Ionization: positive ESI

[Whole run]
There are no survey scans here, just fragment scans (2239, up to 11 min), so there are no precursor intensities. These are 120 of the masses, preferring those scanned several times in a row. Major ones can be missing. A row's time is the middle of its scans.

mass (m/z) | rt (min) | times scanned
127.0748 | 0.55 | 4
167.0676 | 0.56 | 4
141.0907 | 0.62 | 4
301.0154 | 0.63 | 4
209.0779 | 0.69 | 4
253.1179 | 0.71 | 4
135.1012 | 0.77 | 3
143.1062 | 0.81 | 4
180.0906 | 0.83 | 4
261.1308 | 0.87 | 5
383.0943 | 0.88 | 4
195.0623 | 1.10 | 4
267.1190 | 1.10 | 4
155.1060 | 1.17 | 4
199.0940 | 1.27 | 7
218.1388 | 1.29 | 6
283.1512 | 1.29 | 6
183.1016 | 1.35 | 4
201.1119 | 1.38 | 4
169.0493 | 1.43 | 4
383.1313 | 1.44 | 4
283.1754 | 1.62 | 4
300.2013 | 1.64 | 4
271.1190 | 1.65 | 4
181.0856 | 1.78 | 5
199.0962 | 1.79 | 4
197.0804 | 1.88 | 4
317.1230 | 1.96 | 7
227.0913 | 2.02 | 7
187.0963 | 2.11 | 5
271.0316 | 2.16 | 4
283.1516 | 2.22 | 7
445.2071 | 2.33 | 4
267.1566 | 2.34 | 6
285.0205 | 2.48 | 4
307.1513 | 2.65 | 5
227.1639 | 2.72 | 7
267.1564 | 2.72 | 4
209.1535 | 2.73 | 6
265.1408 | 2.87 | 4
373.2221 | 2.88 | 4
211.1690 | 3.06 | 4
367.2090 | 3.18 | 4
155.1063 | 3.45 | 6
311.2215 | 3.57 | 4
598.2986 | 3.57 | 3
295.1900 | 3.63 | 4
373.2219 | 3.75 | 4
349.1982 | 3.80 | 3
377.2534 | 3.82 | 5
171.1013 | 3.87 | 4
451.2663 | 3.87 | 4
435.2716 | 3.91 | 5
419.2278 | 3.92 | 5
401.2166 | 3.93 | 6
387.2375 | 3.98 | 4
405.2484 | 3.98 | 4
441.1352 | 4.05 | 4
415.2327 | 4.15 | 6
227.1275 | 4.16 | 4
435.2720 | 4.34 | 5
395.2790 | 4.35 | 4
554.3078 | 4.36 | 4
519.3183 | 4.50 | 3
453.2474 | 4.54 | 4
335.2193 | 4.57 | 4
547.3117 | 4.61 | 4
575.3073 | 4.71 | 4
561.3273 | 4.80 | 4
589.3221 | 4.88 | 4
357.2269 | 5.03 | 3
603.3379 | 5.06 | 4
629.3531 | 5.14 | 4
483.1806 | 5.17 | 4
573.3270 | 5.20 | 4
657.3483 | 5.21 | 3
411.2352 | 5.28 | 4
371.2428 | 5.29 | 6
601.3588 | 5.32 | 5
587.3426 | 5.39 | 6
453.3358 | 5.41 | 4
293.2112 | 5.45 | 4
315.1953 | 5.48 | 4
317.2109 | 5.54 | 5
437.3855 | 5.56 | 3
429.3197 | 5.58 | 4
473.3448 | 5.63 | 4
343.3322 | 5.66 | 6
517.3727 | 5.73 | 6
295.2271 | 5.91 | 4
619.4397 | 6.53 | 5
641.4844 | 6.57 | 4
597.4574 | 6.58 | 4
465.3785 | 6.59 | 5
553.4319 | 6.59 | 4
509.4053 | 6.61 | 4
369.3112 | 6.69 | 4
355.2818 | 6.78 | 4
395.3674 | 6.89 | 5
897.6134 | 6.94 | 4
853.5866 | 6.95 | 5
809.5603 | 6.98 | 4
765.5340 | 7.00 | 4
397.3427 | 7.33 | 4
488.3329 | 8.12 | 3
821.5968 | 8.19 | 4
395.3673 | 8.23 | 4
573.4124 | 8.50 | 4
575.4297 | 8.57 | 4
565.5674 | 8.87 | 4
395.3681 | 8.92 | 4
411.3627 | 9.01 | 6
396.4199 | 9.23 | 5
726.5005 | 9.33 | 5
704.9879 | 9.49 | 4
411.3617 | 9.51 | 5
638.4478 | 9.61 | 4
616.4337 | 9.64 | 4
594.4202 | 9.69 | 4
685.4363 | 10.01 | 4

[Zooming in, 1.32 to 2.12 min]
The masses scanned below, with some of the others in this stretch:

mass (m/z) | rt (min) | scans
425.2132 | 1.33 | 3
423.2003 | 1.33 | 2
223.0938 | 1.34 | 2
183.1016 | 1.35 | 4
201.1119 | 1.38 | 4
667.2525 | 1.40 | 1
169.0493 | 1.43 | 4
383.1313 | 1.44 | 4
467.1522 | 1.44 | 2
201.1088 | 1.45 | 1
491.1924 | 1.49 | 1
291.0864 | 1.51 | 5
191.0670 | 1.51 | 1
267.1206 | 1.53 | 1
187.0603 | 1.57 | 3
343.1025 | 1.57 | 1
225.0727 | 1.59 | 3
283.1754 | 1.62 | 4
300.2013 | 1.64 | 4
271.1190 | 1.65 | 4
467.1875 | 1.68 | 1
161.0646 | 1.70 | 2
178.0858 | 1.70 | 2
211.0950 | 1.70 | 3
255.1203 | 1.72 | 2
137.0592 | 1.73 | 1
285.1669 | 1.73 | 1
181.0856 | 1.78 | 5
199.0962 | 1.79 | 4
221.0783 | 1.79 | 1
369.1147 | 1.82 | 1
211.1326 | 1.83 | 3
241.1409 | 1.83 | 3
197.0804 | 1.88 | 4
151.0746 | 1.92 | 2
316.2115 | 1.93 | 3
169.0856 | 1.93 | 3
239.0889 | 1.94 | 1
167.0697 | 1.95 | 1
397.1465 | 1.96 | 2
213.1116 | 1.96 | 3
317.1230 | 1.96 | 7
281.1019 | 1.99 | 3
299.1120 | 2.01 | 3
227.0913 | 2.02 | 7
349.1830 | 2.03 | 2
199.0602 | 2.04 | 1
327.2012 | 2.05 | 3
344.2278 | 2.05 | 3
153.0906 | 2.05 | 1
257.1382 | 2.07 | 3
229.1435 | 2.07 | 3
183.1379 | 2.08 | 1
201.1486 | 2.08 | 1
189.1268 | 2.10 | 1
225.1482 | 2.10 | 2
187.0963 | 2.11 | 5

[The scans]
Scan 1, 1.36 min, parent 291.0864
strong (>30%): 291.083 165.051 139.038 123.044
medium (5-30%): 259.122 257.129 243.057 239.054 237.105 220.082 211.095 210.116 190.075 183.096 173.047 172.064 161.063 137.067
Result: Low-mass fragments fit 139.038 C7H7O3+, 123.044 C7H7O2+. No confident formula. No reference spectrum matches.

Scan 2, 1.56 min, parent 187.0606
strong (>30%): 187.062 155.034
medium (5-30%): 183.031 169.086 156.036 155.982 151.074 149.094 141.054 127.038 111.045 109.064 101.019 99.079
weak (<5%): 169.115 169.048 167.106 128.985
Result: Ion C8H11O5+, likely [M+H]+ of C8H10O5; structure open. This scan alone may not settle the call. Estimated probability 0.89.
Possible structures for C8H10O5 [M+H]+ (probability):
  methyl 2-(3-methoxy-5-oxo-2H-furan-2-yl)acetate, COC(=O)CC1OC(=O)C=C1OC, p=0.12
  methyl 4-methoxy-2-methyl-5-oxo-2H-furan-3-carboxylate, COC(=O)C1=C(OC)C(=O)OC1C, p=0.03
  other, p=0.85
Peaks:
  109.064 C7H9O+ loss of CH2O4
  127.038 C6H7O3+ loss of C2H4O2
  141.054 C7H9O3+ loss of CH2O2
  155.034 C7H7O4+ loss of CH4O
  169.048 C8H9O4+ loss of H2O

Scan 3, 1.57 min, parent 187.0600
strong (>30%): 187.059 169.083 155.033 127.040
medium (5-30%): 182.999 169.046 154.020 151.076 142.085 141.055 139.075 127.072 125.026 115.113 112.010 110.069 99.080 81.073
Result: Ion C8H11O5+, likely [M+H]+ of C8H10O5; structure open.

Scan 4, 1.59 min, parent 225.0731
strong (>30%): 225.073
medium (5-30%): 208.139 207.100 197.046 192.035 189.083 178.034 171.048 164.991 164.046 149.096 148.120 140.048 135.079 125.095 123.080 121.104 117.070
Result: Tentative composition C9H14NaO5+. This spectrum alone may not be enough to confirm it.

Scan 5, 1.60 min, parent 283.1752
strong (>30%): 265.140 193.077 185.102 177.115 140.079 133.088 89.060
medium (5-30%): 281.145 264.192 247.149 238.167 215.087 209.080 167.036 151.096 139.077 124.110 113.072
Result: [M+H]+ of C12H26O7; best candidate, uncertain: Hexaethylene glycol, OCCOCCOCCOCCOCCOCCO.

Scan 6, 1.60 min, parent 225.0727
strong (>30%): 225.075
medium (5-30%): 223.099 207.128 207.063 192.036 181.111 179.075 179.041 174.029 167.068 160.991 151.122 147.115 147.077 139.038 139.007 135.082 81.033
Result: No confident formula. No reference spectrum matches.

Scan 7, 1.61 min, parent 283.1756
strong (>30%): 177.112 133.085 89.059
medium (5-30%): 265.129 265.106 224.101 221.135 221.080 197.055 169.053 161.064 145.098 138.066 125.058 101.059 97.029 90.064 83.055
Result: [M+H]+ of C12H26O7; best candidate, uncertain: Hexaethylene glycol, OCCOCCOCCOCCOCCOCCO. Estimated probability 0.58.
Possible structures for C12H26O7 [M+H]+ (probability):
  Hexaethylene glycol, OCCOCCOCCOCCOCCOCCO, p=0.58
  other, p=0.42
Peaks:
  89.059 C4H9O2+
  97.029 C5H5O2+
  101.059 C5H9O2+
  133.085 C6H13O3+
  138.066 C8H10O2+•
  177.112 C8H17O4+

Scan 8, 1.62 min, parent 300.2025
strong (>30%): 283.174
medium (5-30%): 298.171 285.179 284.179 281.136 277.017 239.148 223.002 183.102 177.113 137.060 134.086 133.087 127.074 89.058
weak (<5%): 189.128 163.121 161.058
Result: Elutes with scan 5, and together they fit one molecule, C12H26O7, as [M+H]+ there and [M+NH4]+ here. [M+NH4]+ of C12H26O7; best candidate, uncertain: Hexaethylene glycol, OCCOCCOCCOCCOCCOCCO. This scan alone may not settle the call. Estimated probability 0.54.
Possible structures for C12H26O7 [M+NH4]+ (probability):
  Hexaethylene glycol, OCCOCCOCCOCCOCCOCCO, p=0.54
  other, p=0.46
Peaks:
  183.102 C10H15O3+
  239.148 C10H23O6+ loss of C2H7NO
  283.174 C12H27O7+ loss of NH3

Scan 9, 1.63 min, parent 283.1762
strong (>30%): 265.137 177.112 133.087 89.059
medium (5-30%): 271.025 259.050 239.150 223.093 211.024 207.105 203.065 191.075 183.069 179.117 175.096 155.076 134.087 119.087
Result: Tentative composition C12H27O7+. This scan alone may not settle the call.

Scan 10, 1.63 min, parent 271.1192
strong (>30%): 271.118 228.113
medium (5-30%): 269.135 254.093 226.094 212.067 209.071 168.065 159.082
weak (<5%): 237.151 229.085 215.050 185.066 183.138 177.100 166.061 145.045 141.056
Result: Tentative composition C14H15N4O2+.

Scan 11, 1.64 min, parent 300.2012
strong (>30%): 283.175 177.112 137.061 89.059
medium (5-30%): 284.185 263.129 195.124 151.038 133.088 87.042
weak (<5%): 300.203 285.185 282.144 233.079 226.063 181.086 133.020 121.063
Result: Appears at about the same time as scan 5, and the two masses fit one molecule, C12H26O7, as [M+H]+ there and [M+NH4]+ here. [M+NH4]+ of C12H26O7; best candidate, uncertain: Hexaethylene glycol, OCCOCCOCCOCCOCCOCCO. Estimated probability 0.58.
Possible structures for C12H26O7 [M+NH4]+ (probability):
  Hexaethylene glycol, OCCOCCOCCOCCOCCOCCO, p=0.58
  other, p=0.42
Peaks:
  89.059 C4H9O2+
  283.175 C12H27O7+ loss of NH3
  300.203 C12H30NO7+ (precursor)

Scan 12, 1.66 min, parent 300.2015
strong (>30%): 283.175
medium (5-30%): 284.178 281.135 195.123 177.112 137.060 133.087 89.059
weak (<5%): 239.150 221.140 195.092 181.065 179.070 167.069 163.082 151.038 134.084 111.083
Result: Comes out with scan 5, and the two masses fit one molecule, C12H26O7, as [M+H]+ there and [M+NH4]+ here. [M+NH4]+ of C12H26O7; best candidate, uncertain: Hexaethylene glycol, OCCOCCOCCOCCOCCOCCO. This scan alone may not settle the call. Estimated probability 0.54.
Possible structures for C12H26O7 [M+NH4]+ (probability):
  Hexaethylene glycol, OCCOCCOCCOCCOCCOCCO, p=0.54
  other, p=0.46
Peaks:
  89.059 C4H9O2+
  133.087 C6H13O3+
  137.060 C8H9O2+
  195.123 C8H19O5+
  283.175 C12H27O7+ loss of NH3

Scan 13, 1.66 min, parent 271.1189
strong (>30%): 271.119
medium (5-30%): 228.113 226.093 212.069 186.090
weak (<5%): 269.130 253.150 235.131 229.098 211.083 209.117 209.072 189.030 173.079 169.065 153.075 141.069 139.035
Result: Mass differences fit HNCO to 228.113. No confident formula. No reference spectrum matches.

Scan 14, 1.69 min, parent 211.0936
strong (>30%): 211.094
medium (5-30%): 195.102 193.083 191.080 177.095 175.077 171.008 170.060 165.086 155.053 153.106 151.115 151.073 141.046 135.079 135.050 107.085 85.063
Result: Tentative composition C9H16NaO4+. This spectrum alone may not be enough to confirm it.

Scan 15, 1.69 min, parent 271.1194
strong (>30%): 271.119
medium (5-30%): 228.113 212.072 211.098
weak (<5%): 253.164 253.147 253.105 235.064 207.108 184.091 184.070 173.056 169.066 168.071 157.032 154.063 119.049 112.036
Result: Mass differences fit HNCO to 228.113, C2H4O2 to 211.098. No confident formula. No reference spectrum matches.

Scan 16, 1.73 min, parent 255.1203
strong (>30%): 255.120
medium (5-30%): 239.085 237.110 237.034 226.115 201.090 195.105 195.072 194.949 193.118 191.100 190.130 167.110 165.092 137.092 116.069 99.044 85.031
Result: Low-mass fragments fit 99.044 C5H7O2+. No confident formula. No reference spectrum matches.

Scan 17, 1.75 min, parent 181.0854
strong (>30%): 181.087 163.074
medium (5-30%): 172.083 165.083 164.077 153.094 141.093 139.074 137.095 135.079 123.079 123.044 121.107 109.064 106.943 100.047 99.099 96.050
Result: Ion formula C10H13O3+; adduct and structure open. Estimated probability 0.94.
Peaks:
  109.064 C7H9O+ loss of C3H4O2
  123.044 C7H7O2+ loss of C3H6O
  123.079 C8H11O+ loss of C2H2O2
  135.079 C9H11O+ loss of CH2O2
  137.095 C9H13O+ loss of CO2
  139.074 C8H11O2+ loss of C2H2O
  163.074 C10H11O2+ loss of H2O
  181.087 C10H13O3+ (precursor)

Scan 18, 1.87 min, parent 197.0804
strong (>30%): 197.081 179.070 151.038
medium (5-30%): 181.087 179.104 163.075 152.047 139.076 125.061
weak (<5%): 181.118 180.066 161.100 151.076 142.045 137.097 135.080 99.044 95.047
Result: Ion C10H13O4+, likely [M+H]+ of C10H12O4; structure open. Estimated probability 0.93.
Possible structures for C10H12O4 [M+H]+ (probability):
  beta-Hydroxypropiovanillone, COc1cc(C(=O)CCO)ccc1O, p=0.17
  Ethyl vanillate, CCOC(=O)c1ccc(O)c(OC)c1, p=0.07
  2,4'-dihydroxy-3'-methoxypropiophenone, COc1cc(C(=O)C(C)O)ccc1O, p=0.03
  other, p=0.73
Peaks:
  135.080 C9H11O+ loss of CH2O3
  139.076 C8H11O2+ loss of C2H2O2
  151.038 C8H7O3+ loss of C2H6O
  151.076 C9H11O2+ loss of CH2O2
  179.070 C10H11O3+ loss of H2O
  197.081 C10H13O4+ (precursor)

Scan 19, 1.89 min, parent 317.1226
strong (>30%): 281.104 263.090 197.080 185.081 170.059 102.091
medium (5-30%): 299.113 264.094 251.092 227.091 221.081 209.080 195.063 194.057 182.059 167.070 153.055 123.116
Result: Ion C14H21O8+, likely [M+H]+ of C14H20O8; structure open.

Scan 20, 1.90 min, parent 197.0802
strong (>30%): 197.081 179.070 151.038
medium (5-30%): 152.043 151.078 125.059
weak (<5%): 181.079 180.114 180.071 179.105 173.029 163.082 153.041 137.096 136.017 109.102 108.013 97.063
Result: Ion C10H13O4+, likely [M+H]+ of C10H12O4; structure open. This scan alone may not settle the call. Estimated probability 0.91.
Possible structures for C10H12O4 [M+H]+ (probability):
  beta-Hydroxypropiovanillone, COc1cc(C(=O)CCO)ccc1O, p=0.31
  Ethyl vanillate, CCOC(=O)c1ccc(O)c(OC)c1, p=0.07
  2,4'-dihydroxy-3'-methoxypropiophenone, COc1cc(C(=O)C(C)O)ccc1O, p=0.03
  other, p=0.59
Peaks:
  125.059 C7H9O2+ loss of C3H4O2
  151.038 C8H7O3+ loss of C2H6O
  179.070 C10H11O3+ loss of H2O
  197.081 C10H13O4+ (precursor)

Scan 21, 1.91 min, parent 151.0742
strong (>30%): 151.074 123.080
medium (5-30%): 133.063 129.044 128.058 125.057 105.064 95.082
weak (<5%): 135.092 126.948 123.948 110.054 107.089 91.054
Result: Mass differences fit H2O to 133.063, CO to 123.080. Low-mass fragments fit 123.080 C8H11O+. No confident formula. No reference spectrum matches.

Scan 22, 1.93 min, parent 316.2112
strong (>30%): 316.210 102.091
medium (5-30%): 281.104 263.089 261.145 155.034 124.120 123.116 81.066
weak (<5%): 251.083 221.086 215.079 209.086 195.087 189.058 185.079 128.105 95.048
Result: Ion C16H30NO5+, likely [M+H]+ of C16H29NO5; structure open. This scan alone may not settle the call. Estimated probability 0.71.
Possible structures for C16H29NO5 [M+H]+ (probability):
  COC(=O)CCC(=O)OCCN1C(C)(C)CC(O)CC1(C)C, p=0.15
  other, p=0.85
Peaks:
  95.048 C6H7O+
  102.091 C5H12NO+
  123.116 C9H15+
  155.034 C7H7O4+
  185.079 C9H13O4+
  316.210 C16H30NO5+ (precursor)

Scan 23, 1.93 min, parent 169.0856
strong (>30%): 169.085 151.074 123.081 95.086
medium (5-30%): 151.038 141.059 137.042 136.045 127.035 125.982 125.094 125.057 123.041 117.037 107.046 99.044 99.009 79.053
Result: Ion C9H13O3+, likely [M+H]+ of C9H12O3; structure open. Estimated probability 0.82.
Peaks:
  79.053 C6H7+ loss of C3H6O3
  95.086 C7H11+ loss of C2H2O3
  99.044 C5H7O2+ loss of C4H6O
  123.081 C8H11O+ loss of CH2O2
  169.085 C9H13O3+ (precursor)

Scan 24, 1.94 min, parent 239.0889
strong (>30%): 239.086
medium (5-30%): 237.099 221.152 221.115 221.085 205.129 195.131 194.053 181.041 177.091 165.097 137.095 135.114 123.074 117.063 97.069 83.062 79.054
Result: Low-mass fragments fit 79.054 C6H7+. No confident formula. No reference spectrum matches.

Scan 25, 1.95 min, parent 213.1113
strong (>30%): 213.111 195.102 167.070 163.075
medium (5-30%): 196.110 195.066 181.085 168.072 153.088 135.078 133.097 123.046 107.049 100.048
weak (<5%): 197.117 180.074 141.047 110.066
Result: [M+H]+ of C11H16O4; best candidate, uncertain: 4-(3-hydroxypropyl)-2,6-dimethoxyphenol, COc1cc(CCCO)cc(OC)c1O. Estimated probability 0.54. Class: Phenols.
Possible structures for C11H16O4 [M+H]+ (probability):
  4-(3-hydroxypropyl)-2,6-dimethoxyphenol, COc1cc(CCCO)cc(OC)c1O, p=0.54
  other, p=0.46
Peaks:
  107.049 C7H7O+
  163.075 C10H11O2+
  167.070 C9H11O3+ loss of C2H6O
  181.085 C10H13O3+ loss of CH4O
  195.102 C11H15O3+ loss of H2O
  213.111 C11H17O4+ (precursor)

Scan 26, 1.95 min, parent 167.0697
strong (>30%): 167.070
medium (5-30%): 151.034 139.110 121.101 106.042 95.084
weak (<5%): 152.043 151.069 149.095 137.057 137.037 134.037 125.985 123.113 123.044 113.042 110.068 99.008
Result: Tentative composition C9H11O3+. This scan alone may not settle the call.

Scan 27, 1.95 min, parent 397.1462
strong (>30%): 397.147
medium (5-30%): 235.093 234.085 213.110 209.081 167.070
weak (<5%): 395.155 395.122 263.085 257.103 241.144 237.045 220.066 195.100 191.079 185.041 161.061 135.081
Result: Ion C17H26NaO9+, likely [M+Na]+ of C17H26O9; structure open. This scan alone may not settle the call. Estimated probability 0.73.
Peaks:
  135.081 C9H11O+
  167.070 C9H11O3+
  185.041 C6H10NaO5+
  195.100 C11H15O3+
  209.081 C11H13O4+
  234.085 C11H15NaO4+•
  235.093 C11H16NaO4+
  397.147 C17H26NaO9+ (precursor)

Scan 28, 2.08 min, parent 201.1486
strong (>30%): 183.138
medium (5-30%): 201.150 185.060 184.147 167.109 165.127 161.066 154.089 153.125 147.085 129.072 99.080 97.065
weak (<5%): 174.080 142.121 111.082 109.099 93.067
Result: Ion C11H21O3+, likely [M+H]+ of C11H20O3; structure open. Estimated probability 0.84.
Possible structures for C11H20O3 [M+H]+ (probability):
  9-acetyl pelargonic acid, CC(=O)CCCCCCCCC(=O)O, p=0.10
  other, p=0.90
Peaks:
  97.065 C6H9O+
  99.080 C6H11O+
  165.127 C11H17O+ loss of 2 H2O
  183.138 C11H19O2+ loss of H2O
  201.150 C11H21O3+ (precursor)

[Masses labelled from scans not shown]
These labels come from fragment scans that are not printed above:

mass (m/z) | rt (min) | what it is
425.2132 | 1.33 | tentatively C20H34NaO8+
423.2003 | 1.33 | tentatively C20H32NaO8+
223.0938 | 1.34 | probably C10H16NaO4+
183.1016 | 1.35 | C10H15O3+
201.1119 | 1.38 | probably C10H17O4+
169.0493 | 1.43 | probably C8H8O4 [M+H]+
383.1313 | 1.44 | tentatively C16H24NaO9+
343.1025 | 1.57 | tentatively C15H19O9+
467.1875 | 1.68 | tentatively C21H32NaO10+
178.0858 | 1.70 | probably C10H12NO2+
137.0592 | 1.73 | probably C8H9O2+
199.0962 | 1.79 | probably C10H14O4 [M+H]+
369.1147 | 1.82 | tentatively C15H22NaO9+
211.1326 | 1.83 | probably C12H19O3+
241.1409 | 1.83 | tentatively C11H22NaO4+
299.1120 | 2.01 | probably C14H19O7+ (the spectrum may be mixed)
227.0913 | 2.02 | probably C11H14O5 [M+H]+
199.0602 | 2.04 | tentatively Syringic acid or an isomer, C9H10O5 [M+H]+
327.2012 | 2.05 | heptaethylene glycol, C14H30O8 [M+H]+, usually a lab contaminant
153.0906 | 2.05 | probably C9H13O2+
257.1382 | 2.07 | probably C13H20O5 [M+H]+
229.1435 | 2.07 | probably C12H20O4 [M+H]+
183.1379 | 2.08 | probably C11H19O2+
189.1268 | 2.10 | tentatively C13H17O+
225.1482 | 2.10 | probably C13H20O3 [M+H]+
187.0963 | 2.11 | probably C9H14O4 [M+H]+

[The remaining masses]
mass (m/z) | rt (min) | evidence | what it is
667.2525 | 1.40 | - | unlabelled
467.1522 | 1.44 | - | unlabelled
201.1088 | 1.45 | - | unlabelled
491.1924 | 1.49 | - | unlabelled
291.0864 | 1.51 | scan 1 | unlabelled
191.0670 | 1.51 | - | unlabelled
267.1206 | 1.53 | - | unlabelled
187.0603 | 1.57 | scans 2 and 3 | probably C8H10O5 [M+H]+
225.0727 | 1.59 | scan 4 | tentatively C9H14NaO5+
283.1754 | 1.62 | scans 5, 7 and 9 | tentatively Hexaethylene glycol, C12H26O7 [M+H]+, usually a lab contaminant
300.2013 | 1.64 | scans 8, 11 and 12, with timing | probably [M+NH4]+ of the molecule that gives 283.1754 (tentatively Hexaethylene glycol), usually a lab contaminant
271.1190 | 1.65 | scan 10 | tentatively C14H15N4O2+
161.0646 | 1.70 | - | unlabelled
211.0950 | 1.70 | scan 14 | tentatively C9H16NaO4+
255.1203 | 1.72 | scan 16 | unlabelled
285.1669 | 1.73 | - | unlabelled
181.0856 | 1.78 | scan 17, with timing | probably [M+H-H2O]+ of the molecule that gives 199.0962 (C10H14O4)
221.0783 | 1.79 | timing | probably [M+Na]+ of the molecule that gives 199.0962 (C10H14O4)
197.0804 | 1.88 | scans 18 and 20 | probably C10H12O4 [M+H]+
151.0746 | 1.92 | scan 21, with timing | probably [M+H-H2O]+ of the molecule that gives 169.0856 (C9H12O3)
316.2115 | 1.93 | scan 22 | probably C16H29NO5 [M+H]+
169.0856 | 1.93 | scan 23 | probably C9H12O3 [M+H]+
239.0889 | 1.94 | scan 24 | unlabelled
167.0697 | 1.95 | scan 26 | tentatively C9H11O3+
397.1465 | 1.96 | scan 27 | probably C17H26O9 [M+Na]+
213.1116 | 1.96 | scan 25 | tentatively 4-(3-hydroxypropyl)-2,6-dimethoxyphenol, C11H16O4 [M+H]+
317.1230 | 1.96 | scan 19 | probably C14H20O8 [M+H]+
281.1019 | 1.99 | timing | probably [M+H-2H2O]+ of the molecule that gives 317.1230 (C14H20O8)
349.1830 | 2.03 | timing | probably [M+Na]+ of the molecule that gives 327.2012 (heptaethylene glycol), usually a lab contaminant
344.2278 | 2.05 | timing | probably [M+NH4]+ of the molecule that gives 327.2012 (heptaethylene glycol), usually a lab contaminant
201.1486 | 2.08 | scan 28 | probably C11H20O3 [M+H]+

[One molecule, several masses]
- At 1.62 min, 2 masses probably come from one molecule, tentatively Hexaethylene glycol (C12H26O7), usually a lab contaminant: 283.1754 [M+H]+ and 300.2013 [M+NH4]+.
- At 1.79 min, 3 masses probably come from one molecule, C10H14O4: 199.0962 [M+H]+, 221.0783 [M+Na]+ and 181.0856 [M+H-H2O]+.
- At 1.93 min, 2 masses probably come from one molecule, C9H12O3: 169.0856 [M+H]+ and 151.0746 [M+H-H2O]+.
- At 1.96 min, 2 masses probably come from one molecule, C14H20O8: 317.1230 [M+H]+ and 281.1019 [M+H-2H2O]+.
- At 2.05 min, 3 masses probably come from one molecule, heptaethylene glycol (C14H30O8), usually a lab contaminant: 327.2012 [M+H]+, 349.1830 [M+Na]+ and 344.2278 [M+NH4]+.